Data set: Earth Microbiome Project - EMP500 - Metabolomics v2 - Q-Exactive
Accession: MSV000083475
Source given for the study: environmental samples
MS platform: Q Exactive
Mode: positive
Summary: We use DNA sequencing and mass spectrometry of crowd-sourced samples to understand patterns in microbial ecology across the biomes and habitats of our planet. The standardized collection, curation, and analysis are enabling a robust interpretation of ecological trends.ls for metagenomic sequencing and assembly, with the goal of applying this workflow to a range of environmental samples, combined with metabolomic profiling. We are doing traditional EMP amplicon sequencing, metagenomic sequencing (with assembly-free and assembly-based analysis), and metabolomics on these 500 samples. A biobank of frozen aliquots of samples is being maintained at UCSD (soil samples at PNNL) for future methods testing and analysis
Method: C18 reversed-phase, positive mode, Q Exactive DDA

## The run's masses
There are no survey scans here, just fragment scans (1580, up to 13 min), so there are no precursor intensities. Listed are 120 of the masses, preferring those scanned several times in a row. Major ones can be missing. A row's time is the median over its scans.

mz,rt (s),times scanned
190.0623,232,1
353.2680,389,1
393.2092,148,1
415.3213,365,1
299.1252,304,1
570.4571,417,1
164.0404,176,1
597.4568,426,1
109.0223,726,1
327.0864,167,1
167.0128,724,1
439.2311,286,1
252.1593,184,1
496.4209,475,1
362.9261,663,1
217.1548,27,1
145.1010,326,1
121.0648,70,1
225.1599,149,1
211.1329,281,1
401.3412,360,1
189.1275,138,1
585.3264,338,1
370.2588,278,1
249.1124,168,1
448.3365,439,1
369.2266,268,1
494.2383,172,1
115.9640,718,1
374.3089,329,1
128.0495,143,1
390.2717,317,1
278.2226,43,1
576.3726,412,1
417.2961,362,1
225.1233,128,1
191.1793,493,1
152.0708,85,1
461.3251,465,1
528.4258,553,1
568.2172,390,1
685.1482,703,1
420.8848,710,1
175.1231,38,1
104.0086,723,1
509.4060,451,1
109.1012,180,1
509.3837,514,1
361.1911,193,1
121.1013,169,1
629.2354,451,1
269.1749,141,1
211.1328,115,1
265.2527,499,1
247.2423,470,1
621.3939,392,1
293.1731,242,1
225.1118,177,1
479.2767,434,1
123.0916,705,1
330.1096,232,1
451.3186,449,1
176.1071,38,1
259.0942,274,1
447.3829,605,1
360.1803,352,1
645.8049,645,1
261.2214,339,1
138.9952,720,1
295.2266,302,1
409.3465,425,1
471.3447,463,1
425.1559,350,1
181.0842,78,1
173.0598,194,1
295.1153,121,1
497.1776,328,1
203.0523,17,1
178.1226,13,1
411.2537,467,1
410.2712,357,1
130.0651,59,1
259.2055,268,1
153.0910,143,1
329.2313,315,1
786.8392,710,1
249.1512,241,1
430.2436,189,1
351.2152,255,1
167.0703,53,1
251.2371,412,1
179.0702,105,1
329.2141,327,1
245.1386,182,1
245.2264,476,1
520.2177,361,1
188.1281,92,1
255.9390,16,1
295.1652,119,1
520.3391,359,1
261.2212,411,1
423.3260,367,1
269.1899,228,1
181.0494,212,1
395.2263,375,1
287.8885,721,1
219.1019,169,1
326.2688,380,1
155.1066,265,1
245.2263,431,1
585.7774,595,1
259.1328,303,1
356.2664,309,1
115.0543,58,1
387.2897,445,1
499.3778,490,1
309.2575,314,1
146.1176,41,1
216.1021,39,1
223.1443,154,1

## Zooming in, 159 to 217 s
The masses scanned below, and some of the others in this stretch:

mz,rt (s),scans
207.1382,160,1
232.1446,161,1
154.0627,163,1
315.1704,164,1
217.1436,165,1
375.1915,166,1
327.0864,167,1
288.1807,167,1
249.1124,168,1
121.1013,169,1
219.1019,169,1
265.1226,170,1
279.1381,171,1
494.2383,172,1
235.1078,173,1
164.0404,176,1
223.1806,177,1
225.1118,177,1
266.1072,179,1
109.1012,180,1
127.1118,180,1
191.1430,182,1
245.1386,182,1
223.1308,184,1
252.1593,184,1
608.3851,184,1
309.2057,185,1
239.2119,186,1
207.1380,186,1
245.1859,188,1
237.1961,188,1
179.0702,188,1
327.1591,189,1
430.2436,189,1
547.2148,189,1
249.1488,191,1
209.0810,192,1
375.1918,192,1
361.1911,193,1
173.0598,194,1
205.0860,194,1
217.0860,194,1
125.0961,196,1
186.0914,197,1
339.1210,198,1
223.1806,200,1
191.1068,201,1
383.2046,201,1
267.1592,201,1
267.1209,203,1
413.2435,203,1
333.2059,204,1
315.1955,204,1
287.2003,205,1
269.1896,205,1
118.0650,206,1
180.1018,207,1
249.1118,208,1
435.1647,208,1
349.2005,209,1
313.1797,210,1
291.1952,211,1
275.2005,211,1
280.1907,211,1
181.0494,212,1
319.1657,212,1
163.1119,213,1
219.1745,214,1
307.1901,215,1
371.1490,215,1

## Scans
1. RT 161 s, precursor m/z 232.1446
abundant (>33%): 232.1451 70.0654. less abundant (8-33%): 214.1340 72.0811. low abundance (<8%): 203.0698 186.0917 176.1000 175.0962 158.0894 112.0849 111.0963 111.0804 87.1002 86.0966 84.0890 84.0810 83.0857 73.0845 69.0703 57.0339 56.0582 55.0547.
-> Best ion formula, uncertain: C13H18N3O+. Estimated probability 0.78.
Peak assignments:
- m/z 55.0547 C4H7+
- m/z 57.0339 C3H5O+
- m/z 69.0703 C5H9+
- m/z 70.0654 C4H8N+
- m/z 72.0811 C4H10N+
- m/z 83.0857 C6H11+
- m/z 84.0810 C5H10N+
- m/z 86.0966 C5H12N+
- m/z 111.0804 C7H11O+
- m/z 186.0917 C12H12NO+ (CH6N2 lost)
- m/z 214.1340 C13H16N3+ (H2O lost)
- m/z 232.1451 C13H18N3O+ (precursor)

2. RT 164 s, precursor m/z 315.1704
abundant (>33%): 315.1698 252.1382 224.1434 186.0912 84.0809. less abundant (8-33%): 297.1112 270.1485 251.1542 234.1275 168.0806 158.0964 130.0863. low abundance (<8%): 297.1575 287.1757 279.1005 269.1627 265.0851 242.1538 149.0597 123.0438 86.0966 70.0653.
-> Ion formula C18H23N2O3+; adduct and structure open. Estimated probability 0.91.
Peak assignments:
- m/z 84.0809 C5H10N+
- m/z 86.0966 C5H12N+
- m/z 123.0438 C7H7O2+
- m/z 130.0863 C6H12NO2+
- m/z 149.0597 C9H9O2+
- m/z 158.0964 C11H12N+
- m/z 168.0806 C12H10N+
- m/z 186.0912 C12H12NO+
- m/z 224.1434 C16H18N+ (C2H5NO3 lost)
- m/z 234.1275 C17H16N+
- m/z 242.1538 C16H20NO+ (C2H3NO2 lost)
- m/z 251.1542 C17H19N2+ (CH2O2 + H2O lost)
- m/z 252.1382 C17H18NO+ (CH5NO2 lost)
- m/z 270.1485 C17H20NO2+ (CH3NO lost)
- m/z 287.1757 C17H23N2O2+ (CO lost)
- m/z 315.1698 C18H23N2O3+ (precursor)

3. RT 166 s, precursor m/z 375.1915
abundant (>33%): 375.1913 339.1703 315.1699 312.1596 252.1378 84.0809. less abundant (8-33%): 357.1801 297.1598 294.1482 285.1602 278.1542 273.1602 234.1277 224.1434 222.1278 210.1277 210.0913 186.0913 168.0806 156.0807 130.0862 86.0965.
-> C20H27N2O5+; most likely C20H26N2O5 as [M+H]+. No structure assigned. Estimated probability 0.88.
Peak assignments:
- m/z 84.0809 C5H10N+
- m/z 86.0965 C5H12N+
- m/z 130.0862 C6H12NO2+
- m/z 156.0807 C11H10N+
- m/z 168.0806 C12H10N+
- m/z 186.0913 C12H12NO+
- m/z 210.0913 C14H12NO+
- m/z 210.1277 C15H16N+
- m/z 222.1278 C16H16N+
- m/z 224.1434 C16H18N+
- m/z 234.1277 C17H16N+
- m/z 252.1378 C17H18NO+
- m/z 273.1602 C16H21N2O2+
- m/z 278.1542 C19H20NO+
- m/z 285.1602 C17H21N2O2+ (C3H6O3 lost)
- m/z 294.1482 C19H20NO2+
- m/z 297.1598 C18H21N2O2+ (C2H6O3 lost)
- m/z 312.1596 C19H22NO3+ (CH5NO2 lost)
- m/z 315.1699 C18H23N2O3+ (C2H4O2 lost)
- m/z 339.1703 C20H23N2O3+ (2 H2O lost)
- m/z 357.1801 C20H25N2O4+ (H2O lost)
- m/z 375.1913 C20H27N2O5+ (precursor)

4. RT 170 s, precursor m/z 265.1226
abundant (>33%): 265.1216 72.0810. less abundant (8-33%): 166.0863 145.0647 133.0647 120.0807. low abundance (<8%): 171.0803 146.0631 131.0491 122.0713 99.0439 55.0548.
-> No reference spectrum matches. No confident formula. Fragments with one fitting formula: 122.0713 C6H8N3+, 120.0807 C8H10N+, 72.0810 C4H10N+.

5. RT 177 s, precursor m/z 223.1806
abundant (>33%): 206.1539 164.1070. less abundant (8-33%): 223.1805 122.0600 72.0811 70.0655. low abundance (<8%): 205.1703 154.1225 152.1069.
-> C13H23N2O+; most likely C13H22N2O as [M+H]+. No structure assigned. Estimated probability 0.98.
Peak assignments:
- m/z 70.0655 C4H8N+
- m/z 72.0811 C4H10N+
- m/z 122.0600 C7H8NO+
- m/z 152.1069 C9H14NO+ (C4H9N lost)
- m/z 154.1225 C9H16NO+ (C4H7N lost)
- m/z 164.1070 C10H14NO+ (C3H9N lost)
- m/z 205.1703 C13H21N2+ (H2O lost)
- m/z 206.1539 C13H20NO+ (NH3 lost)
- m/z 223.1805 C13H23N2O+ (precursor)

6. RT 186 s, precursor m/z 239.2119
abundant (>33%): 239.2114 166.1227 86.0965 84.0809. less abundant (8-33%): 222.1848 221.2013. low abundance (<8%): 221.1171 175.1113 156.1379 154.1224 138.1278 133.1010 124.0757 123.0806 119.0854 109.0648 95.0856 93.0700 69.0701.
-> Ion formula C14H27N2O+; adduct and structure open. Estimated probability 0.95.
Peak assignments:
- m/z 69.0701 C5H9+
- m/z 84.0809 C5H10N+
- m/z 86.0965 C5H12N+
- m/z 109.0648 C7H9O+
- m/z 124.0757 C7H10NO+
- m/z 156.1379 C9H18NO+ (C5H9N lost)
- m/z 166.1227 C10H16NO+ (C4H11N lost)
- m/z 221.2013 C14H25N2+ (H2O lost)
- m/z 222.1848 C14H24NO+ (NH3 lost)
- m/z 239.2114 C14H27N2O+ (precursor)

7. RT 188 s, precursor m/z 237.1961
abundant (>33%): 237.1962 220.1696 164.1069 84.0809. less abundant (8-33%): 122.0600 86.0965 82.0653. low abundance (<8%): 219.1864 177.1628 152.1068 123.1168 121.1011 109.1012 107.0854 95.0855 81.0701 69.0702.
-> C14H25N2O+; most likely C14H24N2O as [M+H]+. No structure assigned. Estimated probability 0.87.
Peak assignments:
- m/z 69.0702 C5H9+
- m/z 81.0701 C6H9+
- m/z 82.0653 C5H8N+
- m/z 84.0809 C5H10N+
- m/z 86.0965 C5H12N+
- m/z 95.0855 C7H11+
- m/z 109.1012 C8H13+
- m/z 121.1011 C9H13+
- m/z 122.0600 C7H8NO+
- m/z 152.1068 C9H14NO+ (C5H11N lost)
- m/z 164.1069 C10H14NO+ (C4H11N lost)
- m/z 219.1864 C14H23N2+ (H2O lost)
- m/z 220.1696 C14H22NO+ (NH3 lost)
- m/z 237.1962 C14H25N2O+ (precursor)

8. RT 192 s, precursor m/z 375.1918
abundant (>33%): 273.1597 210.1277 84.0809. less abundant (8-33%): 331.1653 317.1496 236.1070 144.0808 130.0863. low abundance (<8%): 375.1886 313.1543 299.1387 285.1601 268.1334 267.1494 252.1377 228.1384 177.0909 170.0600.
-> C20H27N2O5+; most likely C20H26N2O5 as [M+H]+. No structure assigned. Estimated probability 0.87.
Peak assignments:
- m/z 84.0809 C5H10N+
- m/z 130.0863 C6H12NO2+
- m/z 144.0808 C10H10N+
- m/z 170.0600 C11H8NO+
- m/z 177.0909 C11H13O2+
- m/z 210.1277 C15H16N+
- m/z 228.1384 C15H18NO+
- m/z 273.1597 C16H21N2O2+
- m/z 285.1601 C17H21N2O2+ (C3H6O3 lost)
- m/z 313.1543 C18H21N2O3+ (C2H6O2 lost)
- m/z 317.1496 C17H21N2O4+ (C3H6O lost)
- m/z 331.1653 C18H23N2O4+ (C2H4O lost)
- m/z 375.1886 C20H27N2O5+ (precursor)

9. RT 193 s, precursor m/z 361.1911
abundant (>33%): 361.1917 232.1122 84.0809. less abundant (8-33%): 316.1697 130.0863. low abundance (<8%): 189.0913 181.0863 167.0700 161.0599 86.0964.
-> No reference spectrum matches. Ranked ion formulas (unconfirmed): C23H25N2O2+, score 0.69. The first would be C23H24N2O2 as [M+H]+. Assuming C23H25N2O2+: peaks explained: 316.1697 C22H22NO+, 232.1122 C17H14N+, 189.0913 C12H13O2+, 130.0863 C6H12NO2+, 84.0809 C5H10N+. Neutral losses: CH3NO to 316.1697.

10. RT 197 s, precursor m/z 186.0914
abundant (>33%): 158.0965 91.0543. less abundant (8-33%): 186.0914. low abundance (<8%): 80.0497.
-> Ion formula C12H12NO+; adduct and structure open. Estimated probability 1.00.
Peak assignments:
- m/z 91.0543 C7H7+ (C5H5NO lost)
- m/z 158.0965 C11H12N+ (CO lost)
- m/z 186.0914 C12H12NO+ (precursor)

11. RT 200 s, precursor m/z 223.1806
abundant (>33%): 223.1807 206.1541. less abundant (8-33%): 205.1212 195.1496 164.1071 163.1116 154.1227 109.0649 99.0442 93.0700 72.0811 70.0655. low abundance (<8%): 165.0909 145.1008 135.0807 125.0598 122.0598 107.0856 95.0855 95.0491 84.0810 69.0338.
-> C13H23N2O+; most likely C13H22N2O as [M+H]+. No structure assigned. Estimated probability 0.93.
Peak assignments:
- m/z 69.0338 C4H5O+
- m/z 70.0655 C4H8N+
- m/z 72.0811 C4H10N+
- m/z 84.0810 C5H10N+
- m/z 93.0700 C7H9+
- m/z 95.0491 C6H7O+
- m/z 95.0855 C7H11+
- m/z 107.0856 C8H11+
- m/z 109.0649 C7H9O+
- m/z 122.0598 C7H8NO+
- m/z 135.0807 C9H11O+ (C4H12N2 lost)
- m/z 145.1008 C11H13+
- m/z 154.1227 C9H16NO+ (C4H7N lost)
- m/z 163.1116 C11H15O+ (C2H8N2 lost)
- m/z 164.1071 C10H14NO+ (C3H9N lost)
- m/z 195.1496 C11H19N2O+ (C2H4 lost)
- m/z 206.1541 C13H20NO+ (NH3 lost)
- m/z 223.1807 C13H23N2O+ (precursor)

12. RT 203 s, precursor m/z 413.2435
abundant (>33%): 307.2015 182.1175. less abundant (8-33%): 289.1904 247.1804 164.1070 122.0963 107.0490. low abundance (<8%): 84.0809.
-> Best ion formula, uncertain: C24H33N2O4+. Estimated probability 0.79.
Peak assignments:
- m/z 107.0490 C7H7O+
- m/z 122.0963 C8H12N+
- m/z 164.1070 C10H14NO+
- m/z 182.1175 C10H16NO2+
- m/z 247.1804 C15H23N2O+
- m/z 289.1904 C17H25N2O2+
- m/z 307.2015 C17H27N2O3+

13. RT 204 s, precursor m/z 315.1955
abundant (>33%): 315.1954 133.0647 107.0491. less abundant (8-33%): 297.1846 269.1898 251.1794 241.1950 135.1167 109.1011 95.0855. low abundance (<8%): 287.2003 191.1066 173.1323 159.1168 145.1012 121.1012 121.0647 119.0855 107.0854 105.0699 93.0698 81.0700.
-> Ion formula C20H27O3+; adduct and structure open. Estimated probability 1.00.
Peak assignments:
- m/z 93.0698 C7H9+
- m/z 95.0855 C7H11+
- m/z 105.0699 C8H9+
- m/z 107.0491 C7H7O+
- m/z 107.0854 C8H11+
- m/z 109.1011 C8H13+
- m/z 121.1012 C9H13+
- m/z 133.0647 C9H9O+
- m/z 135.1167 C10H15+
- m/z 159.1168 C12H15+
- m/z 173.1323 C13H17+
- m/z 241.1950 C18H25+ (C2H2O3 lost)
- m/z 251.1794 C19H23+ (CH2O2 + H2O lost)
- m/z 269.1898 C19H25O+ (CH2O2 lost)
- m/z 287.2003 C19H27O2+ (CO lost)
- m/z 297.1846 C20H25O2+ (H2O lost)
- m/z 315.1954 C20H27O3+ (precursor)

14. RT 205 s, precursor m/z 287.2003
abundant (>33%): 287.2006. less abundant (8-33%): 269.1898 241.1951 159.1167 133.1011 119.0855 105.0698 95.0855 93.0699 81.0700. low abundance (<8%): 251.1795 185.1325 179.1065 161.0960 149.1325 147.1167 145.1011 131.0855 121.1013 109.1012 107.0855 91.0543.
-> Ion formula C19H27O2+; adduct and structure open. Estimated probability 1.00.
Peak assignments:
- m/z 81.0700 C6H9+
- m/z 91.0543 C7H7+
- m/z 93.0699 C7H9+
- m/z 95.0855 C7H11+
- m/z 105.0698 C8H9+
- m/z 107.0855 C8H11+
- m/z 109.1012 C8H13+
- m/z 119.0855 C9H11+
- m/z 121.1013 C9H13+
- m/z 131.0855 C10H11+
- m/z 133.1011 C10H13+
- m/z 145.1011 C11H13+
- m/z 147.1167 C11H15+
- m/z 149.1325 C11H17+
- m/z 159.1167 C12H15+
- m/z 161.0960 C11H13O+
- m/z 179.1065 C11H15O2+
- m/z 185.1325 C14H17+
- m/z 241.1951 C18H25+ (CH2O2 lost)
- m/z 251.1795 C19H23+ (2 H2O lost)
- m/z 269.1898 C19H25O+ (H2O lost)
- m/z 287.2006 C19H27O2+ (precursor)

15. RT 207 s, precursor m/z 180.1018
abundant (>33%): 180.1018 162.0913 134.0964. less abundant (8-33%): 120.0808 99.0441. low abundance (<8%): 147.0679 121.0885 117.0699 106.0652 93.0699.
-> Ion formula C10H14NO2+; adduct and structure open. Estimated probability 1.00.
Peak assignments:
- m/z 99.0441 C5H7O2+ (C5H7N lost)
- m/z 106.0652 C7H8N+ (C3H6O2 lost)
- m/z 120.0808 C8H10N+ (C2H4O2 lost)
- m/z 134.0964 C9H12N+ (CH2O2 lost)
- m/z 162.0913 C10H12NO+ (H2O lost)
- m/z 180.1018 C10H14NO2+ (precursor)

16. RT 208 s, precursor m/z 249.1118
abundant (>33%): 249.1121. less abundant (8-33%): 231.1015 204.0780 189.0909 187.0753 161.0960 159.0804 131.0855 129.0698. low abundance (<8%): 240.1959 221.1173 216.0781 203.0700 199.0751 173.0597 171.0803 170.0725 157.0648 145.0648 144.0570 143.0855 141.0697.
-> Ion formula C14H17O4+; adduct and structure open. Estimated probability 1.00.
Peak assignments:
- m/z 129.0698 C10H9+
- m/z 131.0855 C10H11+
- m/z 141.0697 C11H9+
- m/z 143.0855 C11H11+
- m/z 144.0570 C10H8O+•
- m/z 145.0648 C10H9O+
- m/z 157.0648 C11H9O+ (C3H8O3 lost)
- m/z 159.0804 C11H11O+ (C3H6O3 lost)
- m/z 161.0960 C11H13O+ (C3H4O3 lost)
- m/z 170.0725 C12H10O+•
- m/z 171.0803 C12H11O+ (C2H6O3 lost)
- m/z 173.0597 C11H9O2+ (C3H8O2 lost)
- m/z 187.0753 C12H11O2+ (C2H6O2 lost)
- m/z 189.0909 C12H13O2+ (C2H4O2 lost)
- m/z 199.0751 C13H11O2+
- m/z 203.0700 C12H11O3+ (C2H6O lost)
- m/z 204.0780 C12H12O3+•
- m/z 216.0781 C13H12O3+•
- m/z 221.1173 C13H17O3+ (CO lost)
- m/z 231.1015 C14H15O3+ (H2O lost)
- m/z 249.1121 C14H17O4+ (precursor)

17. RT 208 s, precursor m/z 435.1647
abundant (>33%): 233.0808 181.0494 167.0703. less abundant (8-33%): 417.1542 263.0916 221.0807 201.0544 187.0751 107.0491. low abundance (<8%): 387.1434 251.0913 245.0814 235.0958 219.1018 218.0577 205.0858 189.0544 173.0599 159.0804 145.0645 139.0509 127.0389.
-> C22H27O9+; most likely C22H26O9 as [M+H]+. No structure assigned. Estimated probability 0.99. Likely class: Furanoid lignans.
Peak assignments:
- m/z 107.0491 C7H7O+
- m/z 127.0389 C6H7O3+
- m/z 145.0645 C10H9O+
- m/z 159.0804 C11H11O+
- m/z 167.0703 C9H11O3+
- m/z 173.0599 C11H9O2+
- m/z 181.0494 C9H9O4+
- m/z 187.0751 C12H11O2+
- m/z 189.0544 C11H9O3+
- m/z 201.0544 C12H9O3+
- m/z 205.0858 C12H13O3+
- m/z 219.1018 C13H15O3+
- m/z 221.0807 C12H13O4+
- m/z 233.0808 C13H13O4+
- m/z 235.0958 C13H15O4+
- m/z 245.0814 C14H13O4+
- m/z 251.0913 C13H15O5+
- m/z 263.0916 C14H15O5+
- m/z 387.1434 C21H23O7+ (CH4O2 lost)
- m/z 417.1542 C22H25O8+ (H2O lost)
Ranked candidates for C22H26O9 [M+H]+:
- Ciwujiatone, COc1cc(C(=O)C2COC(c3cc(OC)c(O)c(OC)c3)C2CO)cc(OC)c1O (0.45)
- COc1cc(C2OCC3C2COC3(O)c2cc(OC)c(O)c(OC)c2)cc(OC)c1O (in silico) (0.03)
- other (0.52)

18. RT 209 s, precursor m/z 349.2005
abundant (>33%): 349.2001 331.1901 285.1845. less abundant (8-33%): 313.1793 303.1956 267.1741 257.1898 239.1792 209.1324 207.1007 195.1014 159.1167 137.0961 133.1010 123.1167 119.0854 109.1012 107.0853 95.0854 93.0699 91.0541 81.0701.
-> Ion formula C20H29O5+; adduct and structure open. Estimated probability 1.00.
Peak assignments:
- m/z 81.0701 C6H9+
- m/z 91.0541 C7H7+
- m/z 93.0699 C7H9+
- m/z 95.0854 C7H11+
- m/z 107.0853 C8H11+
- m/z 109.1012 C8H13+
- m/z 119.0854 C9H11+
- m/z 123.1167 C9H15+
- m/z 133.1010 C10H13+
- m/z 137.0961 C9H13O+
- m/z 159.1167 C12H15+
- m/z 195.1014 C11H15O3+
- m/z 207.1007 C12H15O3+
- m/z 239.1792 C18H23+
- m/z 257.1898 C18H25O+ (C2H4O4 lost)
- m/z 267.1741 C19H23O+
- m/z 285.1845 C19H25O2+ (CH2O2 + H2O lost)
- m/z 303.1956 C19H27O3+ (CH2O2 lost)
- m/z 313.1793 C20H25O3+ (2 H2O lost)
- m/z 331.1901 C20H27O4+ (H2O lost)
- m/z 349.2001 C20H29O5+ (precursor)
Ranked candidates for C20H28O5 [M+H]+:
- Gibberellin A14, C=C1CC23CC1CCC2C1(C)CCC(O)C(C)(C(=O)O)C1C3C(=O)O (0.06)
- CC1C(=O)C23CC1CCC2C12COC(O)C1C(C)(C)CCC2OC3=O (0.05)
- CC1C(=O)C23CC1CCC2C1(CCCC2(C)COC(O)C21)COC3=O (0.03)
- other (0.86)

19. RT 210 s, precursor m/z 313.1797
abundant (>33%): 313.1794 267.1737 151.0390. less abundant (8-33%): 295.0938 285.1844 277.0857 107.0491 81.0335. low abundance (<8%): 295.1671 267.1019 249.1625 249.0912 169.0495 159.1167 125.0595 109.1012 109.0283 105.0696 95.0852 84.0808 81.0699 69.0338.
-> Ion formula C20H25O3+; adduct and structure open. Estimated probability 1.00.
Peak assignments:
- m/z 69.0338 C4H5O+
- m/z 81.0335 C5H5O+
- m/z 81.0699 C6H9+
- m/z 95.0852 C7H11+
- m/z 105.0696 C8H9+
- m/z 107.0491 C7H7O+
- m/z 109.0283 C6H5O2+
- m/z 109.1012 C8H13+
- m/z 125.0595 C7H9O2+
- m/z 151.0390 C8H7O3+
- m/z 159.1167 C12H15+
- m/z 267.1737 C19H23O+ (CH2O2 lost)
- m/z 285.1844 C19H25O2+ (CO lost)
- m/z 313.1794 C20H25O3+ (precursor)

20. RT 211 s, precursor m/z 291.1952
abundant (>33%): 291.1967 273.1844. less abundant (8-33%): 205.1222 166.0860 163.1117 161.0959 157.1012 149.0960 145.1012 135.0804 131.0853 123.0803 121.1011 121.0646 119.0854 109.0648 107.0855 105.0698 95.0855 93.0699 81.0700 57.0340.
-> Ion formula C18H27O3+; adduct and structure open. Estimated probability 1.00.
Peak assignments:
- m/z 57.0340 C3H5O+
- m/z 81.0700 C6H9+
- m/z 93.0699 C7H9+
- m/z 95.0855 C7H11+
- m/z 105.0698 C8H9+
- m/z 107.0855 C8H11+
- m/z 109.0648 C7H9O+
- m/z 119.0854 C9H11+
- m/z 121.0646 C8H9O+
- m/z 121.1011 C9H13+
- m/z 123.0803 C8H11O+
- m/z 131.0853 C10H11+
- m/z 135.0804 C9H11O+
- m/z 145.1012 C11H13+
- m/z 149.0960 C10H13O+
- m/z 157.1012 C12H13+
- m/z 161.0959 C11H13O+
- m/z 163.1117 C11H15O+
- m/z 205.1222 C13H17O2+ (C5H10O lost)
- m/z 273.1844 C18H25O2+ (H2O lost)
- m/z 291.1967 C18H27O3+ (precursor)

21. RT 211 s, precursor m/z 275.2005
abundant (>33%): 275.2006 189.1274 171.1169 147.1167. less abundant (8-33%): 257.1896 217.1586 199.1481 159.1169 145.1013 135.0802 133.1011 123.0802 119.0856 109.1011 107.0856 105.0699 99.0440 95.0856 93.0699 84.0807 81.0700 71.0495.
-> Level 4: C18H27O2+.
Peak assignments:
- m/z 71.0495 C4H7O+
- m/z 81.0700 C6H9+
- m/z 93.0699 C7H9+
- m/z 95.0856 C7H11+
- m/z 99.0440 C5H7O2+
- m/z 105.0699 C8H9+
- m/z 107.0856 C8H11+
- m/z 109.1011 C8H13+
- m/z 119.0856 C9H11+
- m/z 123.0802 C8H11O+
- m/z 133.1011 C10H13+
- m/z 135.0802 C9H11O+
- m/z 145.1013 C11H13+
- m/z 147.1167 C11H15+
- m/z 159.1169 C12H15+
- m/z 171.1169 C13H15+
- m/z 189.1274 C13H17O+ (C5H10O lost)
- m/z 199.1481 C15H19+ (C3H8O2 lost)
- m/z 217.1586 C15H21O+ (C3H6O lost)
- m/z 257.1896 C18H25O+ (H2O lost)
- m/z 275.2006 C18H27O2+ (precursor)

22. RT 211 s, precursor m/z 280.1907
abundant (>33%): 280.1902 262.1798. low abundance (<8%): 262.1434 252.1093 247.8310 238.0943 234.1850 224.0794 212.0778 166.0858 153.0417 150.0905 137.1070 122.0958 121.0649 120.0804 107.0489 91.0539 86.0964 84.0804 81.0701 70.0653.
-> C16H26NO3+; most likely C16H25NO3 as [M+H]+. No structure assigned. Estimated probability 0.81.
Peak assignments:
- m/z 70.0653 C4H8N+
- m/z 81.0701 C6H9+
- m/z 84.0804 C5H10N+
- m/z 86.0964 C5H12N+
- m/z 91.0539 C7H7+
- m/z 107.0489 C7H7O+
- m/z 120.0804 C8H10N+
- m/z 121.0649 C8H9O+
- m/z 122.0958 C8H12N+
- m/z 150.0905 C9H12NO+
- m/z 166.0858 C9H12NO2+
- m/z 234.1850 C15H24NO+ (CH2O2 lost)
- m/z 262.1798 C16H24NO2+ (H2O lost)
- m/z 280.1902 C16H26NO3+ (precursor)
Ranked candidates for C16H25NO3 [M+H]+:
- CC1CC(O)C2(CCCN3CCCC32)C2CC(=O)OC12 (0.20)
- CC1CC2(O)C(O)C(=O)C3CCCN4CCCC2C34C1 (0.06)
- CC(C)C1C2C(=O)OC1C1(O)N(C)CC3CCC2C31C (0.06)
- other (0.68)

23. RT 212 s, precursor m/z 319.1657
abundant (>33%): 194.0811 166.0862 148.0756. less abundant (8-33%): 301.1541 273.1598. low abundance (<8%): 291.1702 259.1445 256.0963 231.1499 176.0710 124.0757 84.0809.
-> C17H23N2O4+; most likely C17H22N2O4 as [M+H]+. No structure assigned. Estimated probability 0.95.
Peak assignments:
- m/z 124.0757 C7H10NO+
- m/z 148.0756 C9H10NO+
- m/z 166.0862 C9H12NO2+
- m/z 176.0710 C10H10NO2+
- m/z 194.0811 C10H12NO3+
- m/z 231.1499 C14H19N2O+ (C3H4O3 lost)
- m/z 259.1445 C15H19N2O2+ (C2H4O2 lost)
- m/z 273.1598 C16H21N2O2+ (CH2O2 lost)
- m/z 291.1702 C16H23N2O3+ (CO lost)
- m/z 301.1541 C17H21N2O3+ (H2O lost)

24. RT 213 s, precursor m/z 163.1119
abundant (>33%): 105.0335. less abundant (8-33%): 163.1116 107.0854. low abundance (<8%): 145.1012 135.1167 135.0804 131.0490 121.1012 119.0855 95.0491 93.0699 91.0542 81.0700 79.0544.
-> Ion formula C11H15O+; adduct and structure open. Estimated probability 1.00.
Peak assignments:
- m/z 79.0544 C6H7+ (C5H8O lost)
- m/z 81.0700 C6H9+ (C5H6O lost)
- m/z 91.0542 C7H7+ (C4H8O lost)
- m/z 93.0699 C7H9+ (C4H6O lost)
- m/z 95.0491 C6H7O+ (C5H8 lost)
- m/z 105.0335 C7H5O+ (C4H10 lost)
- m/z 107.0854 C8H11+ (C3H4O lost)
- m/z 121.1012 C9H13+ (C2H2O lost)
- m/z 135.0804 C9H11O+ (C2H4 lost)
- m/z 135.1167 C10H15+ (CO lost)
- m/z 145.1012 C11H13+ (H2O lost)
- m/z 163.1116 C11H15O+ (precursor)

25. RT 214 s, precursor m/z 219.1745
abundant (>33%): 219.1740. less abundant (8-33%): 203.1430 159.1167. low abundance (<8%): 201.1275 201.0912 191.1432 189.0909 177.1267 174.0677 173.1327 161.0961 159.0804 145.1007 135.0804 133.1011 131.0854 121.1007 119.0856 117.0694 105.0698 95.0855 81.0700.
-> Tentatively 3,5-Di-tert-butyl-4-hydroxybenzyl alcohol, CC(C)(C)c1cc(CO)cc(C(C)(C)C)c1O (C15H24O2, [M+H-H2O]+). Estimated probability 0.66.
Peak assignments:
- m/z 81.0700 C6H9+
- m/z 95.0855 C7H11+
- m/z 105.0698 C8H9+
- m/z 117.0694 C9H9+
- m/z 119.0856 C9H11+
- m/z 121.1007 C9H13+ (C6H10O lost)
- m/z 131.0854 C10H11+ (C5H12O lost)
- m/z 133.1011 C10H13+ (C5H10O lost)
- m/z 135.0804 C9H11O+ (C6H12 lost)
- m/z 145.1007 C11H13+ (C4H10O lost)
- m/z 159.1167 C12H15+ (C3H8O lost)
- m/z 161.0961 C11H13O+ (C4H10 lost)
- m/z 173.1327 C13H17+ (C2H6O lost)
- m/z 177.1267 C12H17O+ (C3H6 lost)
- m/z 191.1432 C13H19O+ (C2H4 lost)
- m/z 203.1430 C14H19O+ (CH4 lost)
- m/z 219.1740 C15H23O+ (precursor)
Ranked candidates for C15H24O2 [M+H-H2O]+:
- 3,5-Di-tert-butyl-4-hydroxybenzyl alcohol, CC(C)(C)c1cc(CO)cc(C(C)(C)C)c1O (0.66)
- other (0.34)

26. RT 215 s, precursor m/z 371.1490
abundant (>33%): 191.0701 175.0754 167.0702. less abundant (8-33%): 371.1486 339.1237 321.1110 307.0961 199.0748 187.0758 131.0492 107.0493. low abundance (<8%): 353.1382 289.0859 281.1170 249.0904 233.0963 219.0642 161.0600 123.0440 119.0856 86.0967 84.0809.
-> Best ion formula, uncertain: C21H23O6+. Estimated probability 0.81.
Peak assignments:
- m/z 107.0493 C7H7O+
- m/z 119.0856 C9H11+
- m/z 123.0440 C7H7O2+
- m/z 131.0492 C9H7O+
- m/z 161.0600 C10H9O2+
- m/z 167.0702 C9H11O3+
- m/z 175.0754 C11H11O2+
- m/z 187.0758 C12H11O2+
- m/z 191.0701 C11H11O3+
- m/z 199.0748 C13H11O2+
- m/z 219.0642 C12H11O4+
- m/z 233.0963 C17H13O+
- m/z 249.0904 C17H13O2+
- m/z 281.1170 C18H17O3+ (C3H6O3 lost)
- m/z 289.0859 C19H13O3+
- m/z 307.0961 C19H15O4+
- m/z 321.1110 C20H17O4+
- m/z 339.1237 C20H19O5+ (CH4O lost)
- m/z 353.1382 C21H21O5+ (H2O lost)
- m/z 371.1486 C21H23O6+ (precursor)

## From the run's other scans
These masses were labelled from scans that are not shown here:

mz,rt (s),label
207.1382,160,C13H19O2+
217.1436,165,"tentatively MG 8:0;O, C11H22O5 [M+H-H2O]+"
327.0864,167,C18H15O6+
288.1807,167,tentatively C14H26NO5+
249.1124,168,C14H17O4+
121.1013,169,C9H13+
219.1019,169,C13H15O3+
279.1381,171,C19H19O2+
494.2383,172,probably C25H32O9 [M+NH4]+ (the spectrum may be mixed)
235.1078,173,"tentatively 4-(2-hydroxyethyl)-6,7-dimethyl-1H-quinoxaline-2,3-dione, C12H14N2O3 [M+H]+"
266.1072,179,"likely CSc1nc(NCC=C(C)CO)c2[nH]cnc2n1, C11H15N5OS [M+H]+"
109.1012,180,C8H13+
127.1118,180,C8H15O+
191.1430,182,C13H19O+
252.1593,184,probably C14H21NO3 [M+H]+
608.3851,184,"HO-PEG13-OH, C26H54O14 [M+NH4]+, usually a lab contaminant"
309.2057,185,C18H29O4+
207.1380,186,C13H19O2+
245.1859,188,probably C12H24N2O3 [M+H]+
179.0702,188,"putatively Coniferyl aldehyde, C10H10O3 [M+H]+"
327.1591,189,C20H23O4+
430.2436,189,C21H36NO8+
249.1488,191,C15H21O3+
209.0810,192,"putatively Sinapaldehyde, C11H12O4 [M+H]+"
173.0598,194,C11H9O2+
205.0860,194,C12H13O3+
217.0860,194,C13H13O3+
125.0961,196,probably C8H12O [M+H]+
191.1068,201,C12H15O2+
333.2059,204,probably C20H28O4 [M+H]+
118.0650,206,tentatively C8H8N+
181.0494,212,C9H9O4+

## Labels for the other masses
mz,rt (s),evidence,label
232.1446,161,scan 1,tentatively C13H18N3O+
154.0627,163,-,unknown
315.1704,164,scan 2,C18H23N2O3+
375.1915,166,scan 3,probably C20H26N2O5 [M+H]+
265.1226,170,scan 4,unknown
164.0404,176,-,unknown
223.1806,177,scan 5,probably C13H22N2O [M+H]+
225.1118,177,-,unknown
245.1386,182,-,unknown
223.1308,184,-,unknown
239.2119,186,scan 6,C14H27N2O+
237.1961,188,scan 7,probably C14H24N2O [M+H]+
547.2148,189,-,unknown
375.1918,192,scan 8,probably C20H26N2O5 [M+H]+
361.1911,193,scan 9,unknown
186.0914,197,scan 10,C12H12NO+
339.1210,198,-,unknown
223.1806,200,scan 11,probably C13H22N2O [M+H]+
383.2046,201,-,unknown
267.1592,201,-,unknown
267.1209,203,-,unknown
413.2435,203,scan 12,tentatively C24H33N2O4+
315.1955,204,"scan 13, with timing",probably [M+H-H2O]+ of the molecule that gives 333.2059 (C20H28O4)
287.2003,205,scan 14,C19H27O2+
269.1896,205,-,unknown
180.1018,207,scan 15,C10H14NO2+
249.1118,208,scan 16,C14H17O4+
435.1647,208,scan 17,probably C22H26O9 [M+H]+
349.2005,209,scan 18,C20H29O5+
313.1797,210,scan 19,C20H25O3+
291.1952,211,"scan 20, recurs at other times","C18H27O3+ (perhaps background, or a peak's tail)"
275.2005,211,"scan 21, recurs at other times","C18H27O2+ (perhaps background, or a peak's tail)"
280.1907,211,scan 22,probably C16H25NO3 [M+H]+
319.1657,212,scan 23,probably C17H22N2O4 [M+H]+
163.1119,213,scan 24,C11H15O+
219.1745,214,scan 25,"tentatively 3,5-Di-tert-butyl-4-hydroxybenzyl alcohol, C15H24O2 [M+H-H2O]+, usually a lab contaminant"
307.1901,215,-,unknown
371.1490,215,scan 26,tentatively C21H23O6+

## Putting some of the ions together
- At 204 s, 2 masses probably come from one molecule, C20H28O4: 333.2059 [M+H]+ and 315.1955 [M+H-H2O]+.